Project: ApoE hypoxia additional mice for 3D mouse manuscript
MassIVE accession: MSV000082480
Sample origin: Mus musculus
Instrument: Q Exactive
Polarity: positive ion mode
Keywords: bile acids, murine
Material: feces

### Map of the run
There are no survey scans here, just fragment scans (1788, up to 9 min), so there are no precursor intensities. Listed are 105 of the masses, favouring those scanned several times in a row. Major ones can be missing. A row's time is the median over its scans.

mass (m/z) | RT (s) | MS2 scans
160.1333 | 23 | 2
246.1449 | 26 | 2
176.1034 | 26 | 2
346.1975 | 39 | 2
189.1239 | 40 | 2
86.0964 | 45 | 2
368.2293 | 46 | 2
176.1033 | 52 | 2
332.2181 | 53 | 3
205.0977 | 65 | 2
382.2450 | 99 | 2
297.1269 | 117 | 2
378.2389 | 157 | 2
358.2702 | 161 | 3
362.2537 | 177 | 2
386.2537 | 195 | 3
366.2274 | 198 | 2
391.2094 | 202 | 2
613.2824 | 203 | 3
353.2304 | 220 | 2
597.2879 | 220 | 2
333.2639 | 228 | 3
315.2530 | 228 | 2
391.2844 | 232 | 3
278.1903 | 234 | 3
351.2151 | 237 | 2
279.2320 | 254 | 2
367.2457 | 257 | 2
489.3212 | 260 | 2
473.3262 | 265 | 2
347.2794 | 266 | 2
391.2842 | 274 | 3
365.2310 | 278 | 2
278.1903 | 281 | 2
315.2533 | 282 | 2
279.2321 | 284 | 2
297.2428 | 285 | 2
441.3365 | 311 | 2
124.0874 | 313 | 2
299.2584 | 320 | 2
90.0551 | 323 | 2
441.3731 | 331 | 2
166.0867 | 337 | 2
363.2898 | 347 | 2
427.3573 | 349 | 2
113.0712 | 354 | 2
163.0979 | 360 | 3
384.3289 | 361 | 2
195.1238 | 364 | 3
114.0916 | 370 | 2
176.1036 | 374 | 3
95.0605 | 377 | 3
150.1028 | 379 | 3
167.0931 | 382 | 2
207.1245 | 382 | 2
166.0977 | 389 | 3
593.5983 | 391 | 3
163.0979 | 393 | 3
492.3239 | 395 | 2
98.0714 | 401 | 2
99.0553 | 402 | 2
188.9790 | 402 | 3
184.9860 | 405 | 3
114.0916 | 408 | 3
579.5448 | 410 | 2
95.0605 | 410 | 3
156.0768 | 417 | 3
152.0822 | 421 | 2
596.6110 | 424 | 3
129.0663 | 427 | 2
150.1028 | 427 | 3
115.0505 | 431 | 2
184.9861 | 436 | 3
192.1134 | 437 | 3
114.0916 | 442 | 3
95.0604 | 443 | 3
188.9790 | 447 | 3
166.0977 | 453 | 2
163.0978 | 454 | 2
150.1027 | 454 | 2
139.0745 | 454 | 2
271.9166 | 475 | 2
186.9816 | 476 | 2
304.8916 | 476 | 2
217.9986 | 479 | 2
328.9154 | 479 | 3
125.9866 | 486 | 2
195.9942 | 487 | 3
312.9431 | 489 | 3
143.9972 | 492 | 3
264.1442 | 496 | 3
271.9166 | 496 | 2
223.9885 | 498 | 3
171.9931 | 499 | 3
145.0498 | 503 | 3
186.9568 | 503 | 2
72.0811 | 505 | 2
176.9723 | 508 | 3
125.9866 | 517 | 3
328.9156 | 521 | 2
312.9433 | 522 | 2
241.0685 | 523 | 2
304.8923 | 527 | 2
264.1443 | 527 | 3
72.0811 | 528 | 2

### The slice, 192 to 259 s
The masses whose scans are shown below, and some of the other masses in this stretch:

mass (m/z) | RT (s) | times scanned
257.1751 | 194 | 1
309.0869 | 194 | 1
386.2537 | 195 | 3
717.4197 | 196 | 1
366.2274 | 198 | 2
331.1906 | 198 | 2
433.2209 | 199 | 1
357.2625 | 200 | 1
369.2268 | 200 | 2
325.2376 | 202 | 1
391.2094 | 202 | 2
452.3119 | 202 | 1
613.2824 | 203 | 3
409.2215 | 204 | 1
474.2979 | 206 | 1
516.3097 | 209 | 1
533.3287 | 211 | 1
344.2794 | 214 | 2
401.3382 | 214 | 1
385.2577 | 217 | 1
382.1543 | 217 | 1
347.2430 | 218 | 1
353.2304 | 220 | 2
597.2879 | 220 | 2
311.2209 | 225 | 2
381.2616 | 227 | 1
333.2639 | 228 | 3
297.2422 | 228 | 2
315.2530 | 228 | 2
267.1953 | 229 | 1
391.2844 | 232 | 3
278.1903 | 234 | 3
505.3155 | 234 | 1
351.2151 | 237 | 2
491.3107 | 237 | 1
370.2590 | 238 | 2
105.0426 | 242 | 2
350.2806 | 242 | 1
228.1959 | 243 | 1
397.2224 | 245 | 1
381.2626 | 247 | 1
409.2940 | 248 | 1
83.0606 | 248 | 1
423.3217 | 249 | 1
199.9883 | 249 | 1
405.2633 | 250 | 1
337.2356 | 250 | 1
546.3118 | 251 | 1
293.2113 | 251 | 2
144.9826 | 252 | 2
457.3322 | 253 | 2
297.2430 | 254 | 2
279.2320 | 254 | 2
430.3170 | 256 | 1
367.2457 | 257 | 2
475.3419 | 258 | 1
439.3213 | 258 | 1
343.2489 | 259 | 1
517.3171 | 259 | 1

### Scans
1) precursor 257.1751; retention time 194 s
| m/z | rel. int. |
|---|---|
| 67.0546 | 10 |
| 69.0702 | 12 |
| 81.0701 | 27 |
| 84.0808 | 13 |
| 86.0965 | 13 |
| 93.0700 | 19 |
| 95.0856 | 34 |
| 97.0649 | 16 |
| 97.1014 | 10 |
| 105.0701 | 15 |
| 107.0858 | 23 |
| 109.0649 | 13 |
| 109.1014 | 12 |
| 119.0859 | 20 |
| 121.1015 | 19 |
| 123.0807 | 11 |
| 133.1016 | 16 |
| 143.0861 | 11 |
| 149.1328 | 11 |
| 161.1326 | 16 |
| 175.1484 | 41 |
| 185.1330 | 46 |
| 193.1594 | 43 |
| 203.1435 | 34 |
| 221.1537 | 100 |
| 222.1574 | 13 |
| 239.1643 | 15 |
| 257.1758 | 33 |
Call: Neutral losses: H2O to 239.1643, 2 H2O to 221.1537, 3 H2O to 203.1435, CH2O2 + H2O to 193.1594. Small ions: 149.1328 C11H17+, 123.0807 C8H11O+, 121.1015 C9H13+, 109.1014 C8H13+, 109.0649 C7H9O+, 107.0858 C8H11+, 97.1014 C7H13+, 97.0649 C6H9O+, 95.0856 C7H11+, 93.0700 C7H9+, 86.0965 C5H12N+, 84.0808 C5H10N+, 81.0701 C6H9+, 69.0702 C5H9+, 67.0546 C5H7+.

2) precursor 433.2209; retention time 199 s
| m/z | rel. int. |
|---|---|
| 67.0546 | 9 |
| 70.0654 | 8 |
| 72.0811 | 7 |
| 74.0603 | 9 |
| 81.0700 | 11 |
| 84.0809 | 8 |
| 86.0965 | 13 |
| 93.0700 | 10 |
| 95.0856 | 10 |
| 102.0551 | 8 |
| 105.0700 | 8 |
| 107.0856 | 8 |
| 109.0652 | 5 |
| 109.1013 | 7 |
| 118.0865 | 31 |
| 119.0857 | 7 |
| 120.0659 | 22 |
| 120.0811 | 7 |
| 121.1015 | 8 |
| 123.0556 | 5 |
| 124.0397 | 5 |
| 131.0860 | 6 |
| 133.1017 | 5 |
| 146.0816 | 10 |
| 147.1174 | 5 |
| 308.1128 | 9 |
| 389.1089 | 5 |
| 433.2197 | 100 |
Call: Small ions: 147.1174 C11H15+, 146.0816 C6H12NO3+, 133.1017 C10H13+, 131.0860 C10H11+, 124.0397 C6H6NO2+, 123.0556 C6H7N2O+, 121.1015 C9H13+, 120.0811 C8H10N+, 120.0659 C4H10NO3+, 119.0857 C9H11+, 118.0865 C5H12NO2+, 109.1013 C8H13+, 109.0652 C7H9O+, 107.0856 C8H11+, 105.0700 C8H9+, 102.0551 C4H8NO2+, 95.0856 C7H11+, 93.0700 C7H9+, 86.0965 C5H12N+, 84.0809 C5H10N+, 81.0700 C6H9+, 74.0603 C3H8NO+, 72.0811 C4H10N+, 70.0654 C4H8N+, 67.0546 C5H7+. Commonly read as 120.0811 (phenylalanine immonium), 86.0965 (leucine or isoleucine immonium), 84.0809 (lysine or pipecolate immonium), though other structures fit.

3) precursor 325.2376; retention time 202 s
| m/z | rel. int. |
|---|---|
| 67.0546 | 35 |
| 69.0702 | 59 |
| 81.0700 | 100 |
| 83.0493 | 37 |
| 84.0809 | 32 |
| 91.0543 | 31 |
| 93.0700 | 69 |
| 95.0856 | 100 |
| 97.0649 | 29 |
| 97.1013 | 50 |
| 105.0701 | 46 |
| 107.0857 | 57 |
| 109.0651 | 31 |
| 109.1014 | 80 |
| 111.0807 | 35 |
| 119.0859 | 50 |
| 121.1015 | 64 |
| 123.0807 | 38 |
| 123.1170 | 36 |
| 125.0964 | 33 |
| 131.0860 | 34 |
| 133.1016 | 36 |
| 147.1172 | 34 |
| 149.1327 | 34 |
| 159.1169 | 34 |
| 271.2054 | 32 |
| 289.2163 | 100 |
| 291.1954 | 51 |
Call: Neutral losses: 2 H2O to 289.2163, 3 H2O to 271.2054. Small ions: 149.1327 C11H17+, 147.1172 C11H15+, 133.1016 C10H13+, 125.0964 C8H13O+, 123.1170 C9H15+, 123.0807 C8H11O+, 121.1015 C9H13+, 119.0859 C9H11+, 111.0807 C7H11O+, 109.1014 C8H13+, 109.0651 C7H9O+, 107.0857 C8H11+, 105.0701 C8H9+, 97.1013 C7H13+, 97.0649 C6H9O+, 95.0856 C7H11+, 93.0700 C7H9+, 91.0543 C7H7+, 84.0809 C5H10N+, 83.0493 C5H7O+, 81.0700 C6H9+, 69.0702 C5H9+, 67.0546 C5H7+. Commonly read as 91.0543 (benzyl or tropylium), 84.0809 (lysine or pipecolate immonium), though other structures fit.

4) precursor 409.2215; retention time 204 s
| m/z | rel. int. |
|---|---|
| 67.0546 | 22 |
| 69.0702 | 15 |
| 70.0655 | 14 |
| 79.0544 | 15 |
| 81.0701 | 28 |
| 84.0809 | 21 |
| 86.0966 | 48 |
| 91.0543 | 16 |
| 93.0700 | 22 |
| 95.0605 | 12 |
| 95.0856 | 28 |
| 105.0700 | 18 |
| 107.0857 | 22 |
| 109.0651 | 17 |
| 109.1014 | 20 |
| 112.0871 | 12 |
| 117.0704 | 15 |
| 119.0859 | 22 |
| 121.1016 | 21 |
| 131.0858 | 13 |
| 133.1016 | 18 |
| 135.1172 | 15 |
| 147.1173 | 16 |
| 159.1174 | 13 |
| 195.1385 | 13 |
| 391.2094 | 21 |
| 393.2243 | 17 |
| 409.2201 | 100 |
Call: Ranked ion formulas (unconfirmed): C21H28F3N4O+, score 0.26. Small ions: 159.1174 C12H15+, 147.1173 C11H15+, 135.1172 C10H15+, 133.1016 C10H13+, 131.0858 C10H11+, 121.1016 C9H13+, 119.0859 C9H11+, 117.0704 C9H9+, 112.0871 C5H10N3+, 109.1014 C8H13+, 109.0651 C7H9O+, 107.0857 C8H11+, 105.0700 C8H9+, 95.0856 C7H11+, 95.0605 C5H7N2+, 93.0700 C7H9+, 91.0543 C7H7+, 86.0966 C5H12N+, 84.0809 C5H10N+, 81.0701 C6H9+, 79.0544 C6H7+, 70.0655 C4H8N+, 69.0702 C5H9+, 67.0546 C5H7+. Commonly read as 91.0543 (benzyl or tropylium), 86.0966 (leucine or isoleucine immonium), 84.0809 (lysine or pipecolate immonium), though other structures fit.

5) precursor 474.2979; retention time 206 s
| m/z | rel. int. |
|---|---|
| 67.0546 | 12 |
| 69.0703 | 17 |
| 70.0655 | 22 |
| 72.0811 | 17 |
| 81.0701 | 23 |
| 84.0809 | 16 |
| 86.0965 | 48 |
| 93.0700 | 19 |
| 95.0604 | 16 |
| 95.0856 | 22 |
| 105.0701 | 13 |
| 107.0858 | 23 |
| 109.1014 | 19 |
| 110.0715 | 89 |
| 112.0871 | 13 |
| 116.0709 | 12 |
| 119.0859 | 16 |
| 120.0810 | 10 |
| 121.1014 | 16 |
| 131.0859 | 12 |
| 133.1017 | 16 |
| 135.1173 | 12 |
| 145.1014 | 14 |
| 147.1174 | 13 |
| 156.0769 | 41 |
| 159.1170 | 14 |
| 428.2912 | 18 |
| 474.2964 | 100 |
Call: Composition C26H40N3O5+; not identified further. A better scan would help confirm this. Confidence 0.90.
Fragment ions:
  67.0546 = C5H7+
  69.0703 = C5H9+
  70.0655 = C4H8N+
  72.0811 = C4H10N+
  81.0701 = C6H9+
  84.0809 = C5H10N+
  86.0965 = C5H12N+
  93.0700 = C7H9+
  95.0604 = C5H7N2+
  95.0856 = C7H11+
  105.0701 = C8H9+
  107.0858 = C8H11+
  109.1014 = C8H13+
  110.0715 = C5H8N3+
  112.0871 = C5H10N3+
  116.0709 = C5H10NO2+
  119.0859 = C9H11+
  120.0810 = C8H10N+
  121.1014 = C9H13+
  131.0859 = C10H11+
  133.1017 = C10H13+
  135.1173 = C10H15+
  145.1014 = C11H13+
  147.1174 = C11H15+
  156.0769 = C6H10N3O2+
  159.1170 = C12H15+
  428.2912 = C25H38N3O3+
  474.2964 = C26H40N3O5+ (precursor)

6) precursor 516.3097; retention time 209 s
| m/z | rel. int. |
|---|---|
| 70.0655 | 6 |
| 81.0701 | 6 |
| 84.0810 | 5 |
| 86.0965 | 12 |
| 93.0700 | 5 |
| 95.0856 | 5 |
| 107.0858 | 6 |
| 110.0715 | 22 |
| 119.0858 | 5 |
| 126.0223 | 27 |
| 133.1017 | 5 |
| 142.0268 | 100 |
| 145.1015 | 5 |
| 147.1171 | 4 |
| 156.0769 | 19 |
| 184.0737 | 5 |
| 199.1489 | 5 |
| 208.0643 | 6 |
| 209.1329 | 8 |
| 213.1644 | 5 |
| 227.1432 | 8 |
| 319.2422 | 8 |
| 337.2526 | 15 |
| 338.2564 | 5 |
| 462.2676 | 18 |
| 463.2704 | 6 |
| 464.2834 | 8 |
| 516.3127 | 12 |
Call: Small ions: 156.0769 C6H10N3O2+, 110.0715 C5H8N3+, 107.0858 C8H11+, 95.0856 C7H11+, 86.0965 C5H12N+, 81.0701 C6H9+, 70.0655 C4H8N+. Commonly read as 110.0715 (histidine immonium), though other structures fit.

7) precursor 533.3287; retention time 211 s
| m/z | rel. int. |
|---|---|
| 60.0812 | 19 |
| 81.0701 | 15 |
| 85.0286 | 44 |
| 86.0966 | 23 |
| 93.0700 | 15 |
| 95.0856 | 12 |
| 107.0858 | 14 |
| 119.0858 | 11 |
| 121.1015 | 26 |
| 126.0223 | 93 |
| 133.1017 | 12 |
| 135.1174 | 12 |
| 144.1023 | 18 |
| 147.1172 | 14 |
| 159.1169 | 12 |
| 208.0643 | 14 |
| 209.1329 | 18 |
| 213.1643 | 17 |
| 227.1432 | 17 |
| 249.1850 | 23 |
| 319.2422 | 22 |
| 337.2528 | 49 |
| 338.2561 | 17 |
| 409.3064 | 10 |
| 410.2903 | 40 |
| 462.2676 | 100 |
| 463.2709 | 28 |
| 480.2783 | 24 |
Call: Small ions: 159.1169 C12H15+, 147.1172 C11H15+, 144.1023 C7H14NO2+, 135.1174 C10H15+, 133.1017 C10H13+, 121.1015 C9H13+, 119.0858 C9H11+, 107.0858 C8H11+, 95.0856 C7H11+, 93.0700 C7H9+, 86.0966 C5H12N+, 85.0286 C4H5O2+, 81.0701 C6H9+, 60.0812 C3H10N+. Commonly read as 86.0966 (leucine or isoleucine immonium), 85.0286 (the acylcarnitine marker), though other structures fit.

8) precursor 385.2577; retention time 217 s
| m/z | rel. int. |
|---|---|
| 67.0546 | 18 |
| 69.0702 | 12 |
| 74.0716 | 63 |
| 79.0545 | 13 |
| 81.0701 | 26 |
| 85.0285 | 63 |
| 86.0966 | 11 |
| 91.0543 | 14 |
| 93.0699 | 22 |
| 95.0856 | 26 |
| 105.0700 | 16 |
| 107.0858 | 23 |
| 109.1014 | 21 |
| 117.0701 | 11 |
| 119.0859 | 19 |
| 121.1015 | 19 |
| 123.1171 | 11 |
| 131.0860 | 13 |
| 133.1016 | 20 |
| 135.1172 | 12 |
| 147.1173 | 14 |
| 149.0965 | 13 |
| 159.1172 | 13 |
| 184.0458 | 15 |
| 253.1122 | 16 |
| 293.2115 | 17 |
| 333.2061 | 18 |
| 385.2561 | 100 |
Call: Small ions: 159.1172 C12H15+, 149.0965 C10H13O+, 147.1173 C11H15+, 135.1172 C10H15+, 133.1016 C10H13+, 131.0860 C10H11+, 123.1171 C9H15+, 121.1015 C9H13+, 119.0859 C9H11+, 117.0701 C9H9+, 109.1014 C8H13+, 107.0858 C8H11+, 105.0700 C8H9+, 95.0856 C7H11+, 93.0699 C7H9+, 91.0543 C7H7+, 86.0966 C5H12N+, 85.0285 C4H5O2+, 81.0701 C6H9+, 79.0545 C6H7+, 74.0716 C2H8N3+, 69.0702 C5H9+, 67.0546 C5H7+. Commonly read as 91.0543 (benzyl or tropylium), 86.0966 (leucine or isoleucine immonium), though other structures fit.

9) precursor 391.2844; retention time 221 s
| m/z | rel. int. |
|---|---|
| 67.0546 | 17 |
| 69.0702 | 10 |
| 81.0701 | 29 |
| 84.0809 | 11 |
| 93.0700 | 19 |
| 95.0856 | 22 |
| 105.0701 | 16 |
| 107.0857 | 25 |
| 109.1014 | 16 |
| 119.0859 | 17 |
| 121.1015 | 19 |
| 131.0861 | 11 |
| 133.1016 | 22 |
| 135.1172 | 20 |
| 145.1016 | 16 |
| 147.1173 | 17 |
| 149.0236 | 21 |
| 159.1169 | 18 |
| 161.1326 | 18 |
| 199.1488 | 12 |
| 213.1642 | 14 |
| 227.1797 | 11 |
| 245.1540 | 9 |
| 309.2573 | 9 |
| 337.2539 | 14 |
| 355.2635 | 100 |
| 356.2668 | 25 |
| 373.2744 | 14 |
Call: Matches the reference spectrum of cholic acid. Formula C24H40O5, ion [M+H-H2O]+, structure CC(CCC(=O)O)C1CCC2C3C(O)CC4CC(O)CCC4(C)C3CC(O)C12C.
Fragment ions:
  67.0546 = C5H7+
  69.0702 = C5H9+
  81.0701 = C6H9+
  93.0700 = C7H9+
  95.0856 = C7H11+
  105.0701 = C8H9+
  107.0857 = C8H11+
  109.1014 = C8H13+
  119.0859 = C9H11+
  121.1015 = C9H13+
  131.0861 = C10H11+
  133.1016 = C10H13+
  135.1172 = C10H15+
  145.1016 = C11H13+
  147.1173 = C11H15+
  159.1169 = C12H15+
  161.1326 = C12H17+
  199.1488 = C15H19+
  213.1642 = C16H21+
  227.1797 = C17H23+
  245.1540 = C16H21O2+
  337.2539 = C24H33O+
  355.2635 = C24H35O2+
  373.2744 = C24H37O3+

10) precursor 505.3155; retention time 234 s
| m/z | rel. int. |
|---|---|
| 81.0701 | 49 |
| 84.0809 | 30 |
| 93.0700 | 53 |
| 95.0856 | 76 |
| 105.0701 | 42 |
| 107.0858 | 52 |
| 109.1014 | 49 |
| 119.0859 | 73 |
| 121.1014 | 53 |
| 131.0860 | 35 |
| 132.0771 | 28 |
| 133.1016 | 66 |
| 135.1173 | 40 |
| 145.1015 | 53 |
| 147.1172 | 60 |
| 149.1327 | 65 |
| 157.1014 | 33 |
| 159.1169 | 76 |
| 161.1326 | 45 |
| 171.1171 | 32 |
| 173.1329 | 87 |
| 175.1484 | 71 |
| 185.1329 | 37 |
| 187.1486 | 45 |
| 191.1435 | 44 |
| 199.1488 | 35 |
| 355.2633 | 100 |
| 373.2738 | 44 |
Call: Neutral losses: C5H8O4 to 373.2738. Small ions: 173.1329 C13H17+, 171.1171 C13H15+, 161.1326 C12H17+, 159.1169 C12H15+, 157.1014 C12H13+, 149.1327 C11H17+, 147.1172 C11H15+, 145.1015 C11H13+, 135.1173 C10H15+, 133.1016 C10H13+, 131.0860 C10H11+, 121.1014 C9H13+, 119.0859 C9H11+, 109.1014 C8H13+, 107.0858 C8H11+, 105.0701 C8H9+, 95.0856 C7H11+, 93.0700 C7H9+, 84.0809 C5H10N+, 81.0701 C6H9+. Commonly read as 84.0809 (lysine or pipecolate immonium), though other structures fit.

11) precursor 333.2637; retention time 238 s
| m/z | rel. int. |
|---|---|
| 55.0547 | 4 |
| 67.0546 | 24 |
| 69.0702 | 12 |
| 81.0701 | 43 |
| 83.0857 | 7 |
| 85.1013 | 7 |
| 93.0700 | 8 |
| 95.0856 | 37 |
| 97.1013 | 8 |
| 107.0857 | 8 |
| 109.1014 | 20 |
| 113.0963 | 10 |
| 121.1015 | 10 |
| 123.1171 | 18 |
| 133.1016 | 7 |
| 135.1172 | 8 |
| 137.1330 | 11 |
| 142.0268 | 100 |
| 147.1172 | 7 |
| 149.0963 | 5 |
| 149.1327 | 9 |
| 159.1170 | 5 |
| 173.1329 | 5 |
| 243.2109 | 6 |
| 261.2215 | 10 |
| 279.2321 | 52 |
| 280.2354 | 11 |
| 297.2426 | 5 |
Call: Ion C18H37O5+, likely [M+H]+ of C18H36O5; structure open. Confidence 0.96.
Fragment ions:
  55.0547 = C4H7+
  67.0546 = C5H7+
  69.0702 = C5H9+
  81.0701 = C6H9+
  83.0857 = C6H11+
  85.1013 = C6H13+
  93.0700 = C7H9+
  95.0856 = C7H11+
  97.1013 = C7H13+
  107.0857 = C8H11+
  109.1014 = C8H13+
  113.0963 = C7H13O+
  121.1015 = C9H13+
  123.1171 = C9H15+
  133.1016 = C10H13+
  135.1172 = C10H15+
  137.1330 = C10H17+
  147.1172 = C11H15+
  149.0963 = C10H13O+
  149.1327 = C11H17+
  159.1170 = C12H15+
  173.1329 = C13H17+
  243.2109 = C18H27+
  261.2215 = C18H29O+
  279.2321 = C18H31O2+
  297.2426 = C18H33O3+
Ranked candidates for C18H36O5 [M+H]+:
  CCCCCC(O)C(O)CC(O)CCCCCCCCC(=O)O (in silico), p=5%
  9,10,13-trihydroxystearic acid, CCCCCC(O)CCC(O)C(O)CCCCCCCC(=O)O, p=4%
  9,12,13-trihydroxyoctadecanoic acid, CCCCCC(O)C(O)CCC(O)CCCCCCCC(=O)O (in silico), p=3%
  something else, p=88%

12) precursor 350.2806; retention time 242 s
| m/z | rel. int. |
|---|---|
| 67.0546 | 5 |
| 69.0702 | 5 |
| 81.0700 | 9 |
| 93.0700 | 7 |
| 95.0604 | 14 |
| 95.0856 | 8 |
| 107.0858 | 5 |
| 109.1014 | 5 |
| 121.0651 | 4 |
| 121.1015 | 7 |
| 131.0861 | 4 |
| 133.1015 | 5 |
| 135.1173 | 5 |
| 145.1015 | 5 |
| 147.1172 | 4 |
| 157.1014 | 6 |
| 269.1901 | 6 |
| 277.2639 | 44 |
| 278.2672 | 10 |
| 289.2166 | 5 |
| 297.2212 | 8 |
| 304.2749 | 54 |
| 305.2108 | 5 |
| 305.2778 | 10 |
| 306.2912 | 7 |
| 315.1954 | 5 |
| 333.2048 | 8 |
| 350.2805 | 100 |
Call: Ion formula probably C20H36N3O2+. Confidence 0.80.
Fragment ions:
  67.0546 = C5H7+
  69.0702 = C5H9+
  81.0700 = C6H9+
  93.0700 = C7H9+
  95.0604 = C5H7N2+
  95.0856 = C7H11+
  107.0858 = C8H11+
  109.1014 = C8H13+
  121.0651 = C8H9O+
  121.1015 = C9H13+
  131.0861 = C10H11+
  133.1015 = C10H13+
  135.1173 = C10H15+
  145.1015 = C11H13+
  147.1172 = C11H15+
  157.1014 = C12H13+
  277.2639 = C18H33N2+
  289.2166 = C19H29O2+
  304.2749 = C19H34N3+
  306.2912 = C19H36N3+
  350.2805 = C20H36N3O2+ (precursor)

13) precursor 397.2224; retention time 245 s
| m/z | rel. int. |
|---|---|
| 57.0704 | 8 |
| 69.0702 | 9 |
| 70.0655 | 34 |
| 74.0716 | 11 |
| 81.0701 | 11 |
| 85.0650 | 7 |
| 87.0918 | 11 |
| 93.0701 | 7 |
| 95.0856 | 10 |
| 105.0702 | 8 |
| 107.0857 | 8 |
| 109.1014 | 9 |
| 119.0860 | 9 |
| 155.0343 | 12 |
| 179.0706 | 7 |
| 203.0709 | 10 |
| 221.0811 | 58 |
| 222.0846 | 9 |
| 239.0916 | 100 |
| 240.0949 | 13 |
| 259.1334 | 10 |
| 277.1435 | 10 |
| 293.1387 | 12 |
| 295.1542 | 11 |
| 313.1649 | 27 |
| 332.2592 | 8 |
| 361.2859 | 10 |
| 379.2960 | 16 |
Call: Small ions: 155.0343 C7H7O4+, 119.0860 C9H11+, 109.1014 C8H13+, 107.0857 C8H11+, 105.0702 C8H9+, 95.0856 C7H11+, 93.0701 C7H9+, 87.0918 C4H11N2+, 85.0650 C5H9O+, 81.0701 C6H9+, 74.0716 C2H8N3+, 70.0655 C4H8N+, 69.0702 C5H9+, 57.0704 C4H9+. Commonly read as 70.0655 (proline immonium), though other structures fit.

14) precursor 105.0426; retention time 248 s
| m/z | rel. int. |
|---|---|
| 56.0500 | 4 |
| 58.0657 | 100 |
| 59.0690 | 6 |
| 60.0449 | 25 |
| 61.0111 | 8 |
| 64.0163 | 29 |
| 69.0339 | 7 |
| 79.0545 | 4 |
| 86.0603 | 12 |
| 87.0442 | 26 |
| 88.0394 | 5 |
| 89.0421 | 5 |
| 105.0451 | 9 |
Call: Ion formula probably C4H6N2Na+. This ion alone may not settle the call. Much of the strong signal is not assigned to this ion.

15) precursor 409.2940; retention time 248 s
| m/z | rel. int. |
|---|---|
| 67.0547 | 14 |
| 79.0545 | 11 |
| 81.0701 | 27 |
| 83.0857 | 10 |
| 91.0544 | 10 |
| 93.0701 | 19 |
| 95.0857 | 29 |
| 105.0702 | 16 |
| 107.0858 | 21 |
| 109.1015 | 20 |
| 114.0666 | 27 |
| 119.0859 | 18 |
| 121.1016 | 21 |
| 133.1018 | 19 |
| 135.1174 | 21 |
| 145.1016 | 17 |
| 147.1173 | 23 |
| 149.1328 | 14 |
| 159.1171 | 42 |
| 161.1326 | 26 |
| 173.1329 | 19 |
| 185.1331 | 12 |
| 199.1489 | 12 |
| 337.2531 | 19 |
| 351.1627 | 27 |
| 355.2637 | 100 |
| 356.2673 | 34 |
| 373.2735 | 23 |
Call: Likely cholic acid, CC(CCC(=O)O)C1CCC2C3C(O)CC4CC(O)CCC4(C)C3CC(O)C12C or a close isomer (C24H40O5, [M+H]+). Confidence 0.70.
Fragment ions:
  67.0547 = C5H7+
  79.0545 = C6H7+
  81.0701 = C6H9+
  83.0857 = C6H11+
  91.0544 = C7H7+
  93.0701 = C7H9+
  95.0857 = C7H11+
  105.0702 = C8H9+
  107.0858 = C8H11+
  109.1015 = C8H13+
  119.0859 = C9H11+
  121.1016 = C9H13+
  133.1018 = C10H13+
  135.1174 = C10H15+
  145.1016 = C11H13+
  147.1173 = C11H15+
  149.1328 = C11H17+
  159.1171 = C12H15+
  161.1326 = C12H17+
  173.1329 = C13H17+
  185.1331 = C14H17+
  199.1489 = C15H19+
  337.2531 = C24H33O+
  355.2637 = C24H35O2+
  373.2735 = C24H37O3+

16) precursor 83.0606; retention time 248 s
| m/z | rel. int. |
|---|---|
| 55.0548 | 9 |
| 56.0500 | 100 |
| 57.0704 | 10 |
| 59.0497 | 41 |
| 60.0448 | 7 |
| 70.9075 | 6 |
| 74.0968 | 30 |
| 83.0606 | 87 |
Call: Tentatively Fomepizole, Cc1cn[nH]c1 (C4H6N2, [M+H]+). Confidence 0.63. Class: Azoles.
Fragment ions:
  56.0500 = C3H6N+
  83.0606 = C4H7N2+ (precursor)
Ranked candidates for C4H6N2 [M+H]+:
  Fomepizole, Cc1cn[nH]c1, p=63%
  4-methylimidazole, Cc1cnc[nH]1, p=6%
  something else, p=31%

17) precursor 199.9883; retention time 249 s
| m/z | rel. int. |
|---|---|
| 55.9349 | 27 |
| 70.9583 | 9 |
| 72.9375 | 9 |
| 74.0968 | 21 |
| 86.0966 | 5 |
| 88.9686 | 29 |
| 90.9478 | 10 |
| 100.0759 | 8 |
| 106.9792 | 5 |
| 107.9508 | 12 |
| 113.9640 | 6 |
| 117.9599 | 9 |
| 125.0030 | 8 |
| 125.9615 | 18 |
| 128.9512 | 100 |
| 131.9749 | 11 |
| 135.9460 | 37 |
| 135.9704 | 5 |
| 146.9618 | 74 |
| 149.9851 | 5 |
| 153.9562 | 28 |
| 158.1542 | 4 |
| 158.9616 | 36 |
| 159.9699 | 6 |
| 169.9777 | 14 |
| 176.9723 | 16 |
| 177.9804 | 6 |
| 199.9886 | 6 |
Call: Likely inorganic or metal-containing ion. Confidence 0.80.

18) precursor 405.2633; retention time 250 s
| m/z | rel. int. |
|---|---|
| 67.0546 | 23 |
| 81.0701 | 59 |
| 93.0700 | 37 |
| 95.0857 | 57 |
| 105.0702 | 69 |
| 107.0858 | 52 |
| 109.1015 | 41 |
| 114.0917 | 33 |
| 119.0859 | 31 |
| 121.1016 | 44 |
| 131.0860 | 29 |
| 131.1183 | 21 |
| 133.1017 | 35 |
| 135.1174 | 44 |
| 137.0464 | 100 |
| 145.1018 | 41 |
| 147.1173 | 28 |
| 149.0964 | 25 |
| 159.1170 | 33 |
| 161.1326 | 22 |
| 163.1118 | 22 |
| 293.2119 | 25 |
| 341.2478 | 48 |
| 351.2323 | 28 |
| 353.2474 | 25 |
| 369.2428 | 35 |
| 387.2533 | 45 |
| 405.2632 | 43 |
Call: Composition C24H37O5+; not identified further. Confidence 1.00.
Fragment ions:
  67.0546 = C5H7+
  81.0701 = C6H9+
  93.0700 = C7H9+
  95.0857 = C7H11+
  105.0702 = C8H9+
  107.0858 = C8H11+
  109.1015 = C8H13+
  119.0859 = C9H11+
  121.1016 = C9H13+
  131.0860 = C10H11+
  133.1017 = C10H13+
  135.1174 = C10H15+
  145.1018 = C11H13+
  147.1173 = C11H15+
  149.0964 = C10H13O+
  159.1170 = C12H15+
  161.1326 = C12H17+
  163.1118 = C11H15O+
  293.2119 = C18H29O3+
  341.2478 = C23H33O2+
  351.2323 = C24H31O2+
  369.2428 = C24H33O3+
  387.2533 = C24H35O4+
  405.2632 = C24H37O5+ (precursor)

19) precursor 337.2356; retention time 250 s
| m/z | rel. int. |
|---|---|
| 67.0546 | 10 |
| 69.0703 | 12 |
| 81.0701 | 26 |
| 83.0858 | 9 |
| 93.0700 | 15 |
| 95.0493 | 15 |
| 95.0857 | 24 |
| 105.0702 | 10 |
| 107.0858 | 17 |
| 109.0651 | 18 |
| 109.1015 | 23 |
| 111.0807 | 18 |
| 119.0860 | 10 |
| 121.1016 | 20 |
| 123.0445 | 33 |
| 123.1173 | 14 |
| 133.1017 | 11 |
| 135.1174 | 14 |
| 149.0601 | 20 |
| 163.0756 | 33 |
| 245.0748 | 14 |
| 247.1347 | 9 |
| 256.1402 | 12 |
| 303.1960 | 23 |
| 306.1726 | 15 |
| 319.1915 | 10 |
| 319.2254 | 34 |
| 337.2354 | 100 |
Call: Ion C18H34NaO4+, likely [M+Na]+ of C18H34O4; structure open. This ion alone may not settle the call. Confidence 0.90.
Fragment ions:
  67.0546 = C5H7+
  69.0703 = C5H9+
  81.0701 = C6H9+
  83.0858 = C6H11+
  93.0700 = C7H9+
  95.0493 = C6H7O+
  95.0857 = C7H11+
  105.0702 = C8H9+
  107.0858 = C8H11+
  109.0651 = C7H9O+
  109.1015 = C8H13+
  111.0807 = C7H11O+
  119.0860 = C9H11+
  121.1016 = C9H13+
  123.0445 = C7H7O2+
  123.1173 = C9H15+
  133.1017 = C10H13+
  135.1174 = C10H15+
  319.2254 = C18H32NaO3+
  337.2354 = C18H34NaO4+ (precursor)

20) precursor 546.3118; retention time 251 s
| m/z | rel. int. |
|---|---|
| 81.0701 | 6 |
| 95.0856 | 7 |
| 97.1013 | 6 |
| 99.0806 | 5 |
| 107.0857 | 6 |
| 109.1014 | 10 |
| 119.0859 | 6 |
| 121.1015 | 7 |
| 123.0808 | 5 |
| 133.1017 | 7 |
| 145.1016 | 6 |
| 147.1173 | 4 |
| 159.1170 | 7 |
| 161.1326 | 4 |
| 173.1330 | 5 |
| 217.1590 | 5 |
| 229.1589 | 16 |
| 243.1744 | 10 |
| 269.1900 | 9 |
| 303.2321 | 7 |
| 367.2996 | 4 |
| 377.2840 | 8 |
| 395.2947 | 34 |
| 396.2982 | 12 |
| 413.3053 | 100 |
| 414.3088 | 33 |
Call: Ion formula probably C27H48NO8S+.

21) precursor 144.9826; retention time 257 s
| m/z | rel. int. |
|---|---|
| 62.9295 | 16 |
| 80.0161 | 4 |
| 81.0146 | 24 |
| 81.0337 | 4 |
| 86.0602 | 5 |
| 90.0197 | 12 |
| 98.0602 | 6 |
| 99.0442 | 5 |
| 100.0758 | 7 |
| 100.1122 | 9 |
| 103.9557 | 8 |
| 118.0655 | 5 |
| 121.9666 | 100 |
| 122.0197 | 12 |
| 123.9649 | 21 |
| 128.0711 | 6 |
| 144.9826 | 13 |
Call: Likely inorganic or metal-containing ion. A better scan would help confirm this. Confidence 0.78.

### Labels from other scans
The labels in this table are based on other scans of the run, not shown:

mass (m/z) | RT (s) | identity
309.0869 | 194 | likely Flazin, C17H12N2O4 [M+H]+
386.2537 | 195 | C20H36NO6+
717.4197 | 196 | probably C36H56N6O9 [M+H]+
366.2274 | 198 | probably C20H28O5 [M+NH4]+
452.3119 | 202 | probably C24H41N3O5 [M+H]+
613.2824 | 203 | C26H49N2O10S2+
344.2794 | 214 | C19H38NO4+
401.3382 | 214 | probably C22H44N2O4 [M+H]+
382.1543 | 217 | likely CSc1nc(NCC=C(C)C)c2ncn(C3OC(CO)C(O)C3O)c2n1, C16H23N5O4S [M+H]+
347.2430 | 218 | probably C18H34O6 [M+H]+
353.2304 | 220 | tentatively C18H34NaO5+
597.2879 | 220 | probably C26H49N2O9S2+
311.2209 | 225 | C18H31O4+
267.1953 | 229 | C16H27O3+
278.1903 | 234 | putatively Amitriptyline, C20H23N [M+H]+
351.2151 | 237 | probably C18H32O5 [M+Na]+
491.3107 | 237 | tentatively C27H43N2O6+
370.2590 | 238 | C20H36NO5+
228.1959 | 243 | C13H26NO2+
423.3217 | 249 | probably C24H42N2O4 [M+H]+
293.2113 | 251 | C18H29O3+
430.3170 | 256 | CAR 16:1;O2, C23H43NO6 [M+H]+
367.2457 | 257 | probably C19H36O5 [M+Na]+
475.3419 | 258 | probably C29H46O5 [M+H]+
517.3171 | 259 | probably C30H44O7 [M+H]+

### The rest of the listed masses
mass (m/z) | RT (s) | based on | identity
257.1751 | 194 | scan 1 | no label
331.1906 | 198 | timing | probably [M+H-H2O]+ of the molecule that gives 366.2274 (C20H28O5)
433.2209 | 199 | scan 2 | no label
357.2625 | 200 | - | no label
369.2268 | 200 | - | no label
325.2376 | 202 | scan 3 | no label
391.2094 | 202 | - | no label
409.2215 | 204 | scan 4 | no label
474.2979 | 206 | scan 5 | probably C26H40N3O5+
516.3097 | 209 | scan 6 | no label
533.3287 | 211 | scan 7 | no label
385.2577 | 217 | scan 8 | no label
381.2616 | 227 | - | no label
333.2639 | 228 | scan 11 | probably C18H36O5 [M+H]+
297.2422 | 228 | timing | probably [M+H-2H2O]+ of the molecule that gives 333.2639 (C18H36O5)
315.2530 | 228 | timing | probably [M+H-H2O]+ of the molecule that gives 333.2639 (C18H36O5)
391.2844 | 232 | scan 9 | putatively cholic acid, C24H40O5 [M+H-H2O]+
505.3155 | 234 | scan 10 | no label
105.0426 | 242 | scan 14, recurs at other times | tentatively C4H6N2Na+ (the spectrum may be mixed) (perhaps background, or a peak's tail)
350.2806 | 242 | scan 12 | tentatively C20H36N3O2+
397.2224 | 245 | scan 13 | no label
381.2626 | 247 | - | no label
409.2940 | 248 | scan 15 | likely cholic acid or an isomer, C24H40O5 [M+H]+
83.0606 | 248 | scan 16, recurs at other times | tentatively Fomepizole, C4H6N2 [M+H]+ (perhaps background, or a peak's tail)
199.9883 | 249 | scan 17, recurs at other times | probably an inorganic or metal-containing ion (perhaps background, or a peak's tail)
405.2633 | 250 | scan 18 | C24H37O5+
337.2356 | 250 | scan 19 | probably C18H34O4 [M+Na]+
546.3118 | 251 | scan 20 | tentatively C27H48NO8S+
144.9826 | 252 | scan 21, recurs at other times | probably an inorganic or metal-containing ion (perhaps background, or a peak's tail)
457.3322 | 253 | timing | probably [M+H-H2O]+ of the molecule that gives 475.3419 (C29H46O5)
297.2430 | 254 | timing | probably [M+H-H2O]+ of the molecule that gives 337.2356 (C18H34O4)
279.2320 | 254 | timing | probably [M+H-2H2O]+ of the molecule that gives 337.2356 (C18H34O4)
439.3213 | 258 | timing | probably [M+H-2H2O]+ of the molecule that gives 475.3419 (C29H46O5)
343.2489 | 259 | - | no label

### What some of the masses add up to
- At 198 s, 2 masses probably come from one molecule, C20H28O5: 366.2274 [M+NH4]+ and 331.1906 [M+H-H2O]+.
- At 228 s, 3 masses probably come from one molecule, C18H36O5: 333.2639 [M+H]+, 315.2530 [M+H-H2O]+ and 297.2422 [M+H-2H2O]+.
- At 250 s, 3 masses probably come from one molecule, C18H34O4: 337.2356 [M+Na]+, 297.2430 [M+H-H2O]+ and 279.2320 [M+H-2H2O]+.
- At 258 s, 3 masses probably come from one molecule, C29H46O5: 475.3419 [M+H]+, 457.3322 [M+H-H2O]+ and 439.3213 [M+H-2H2O]+.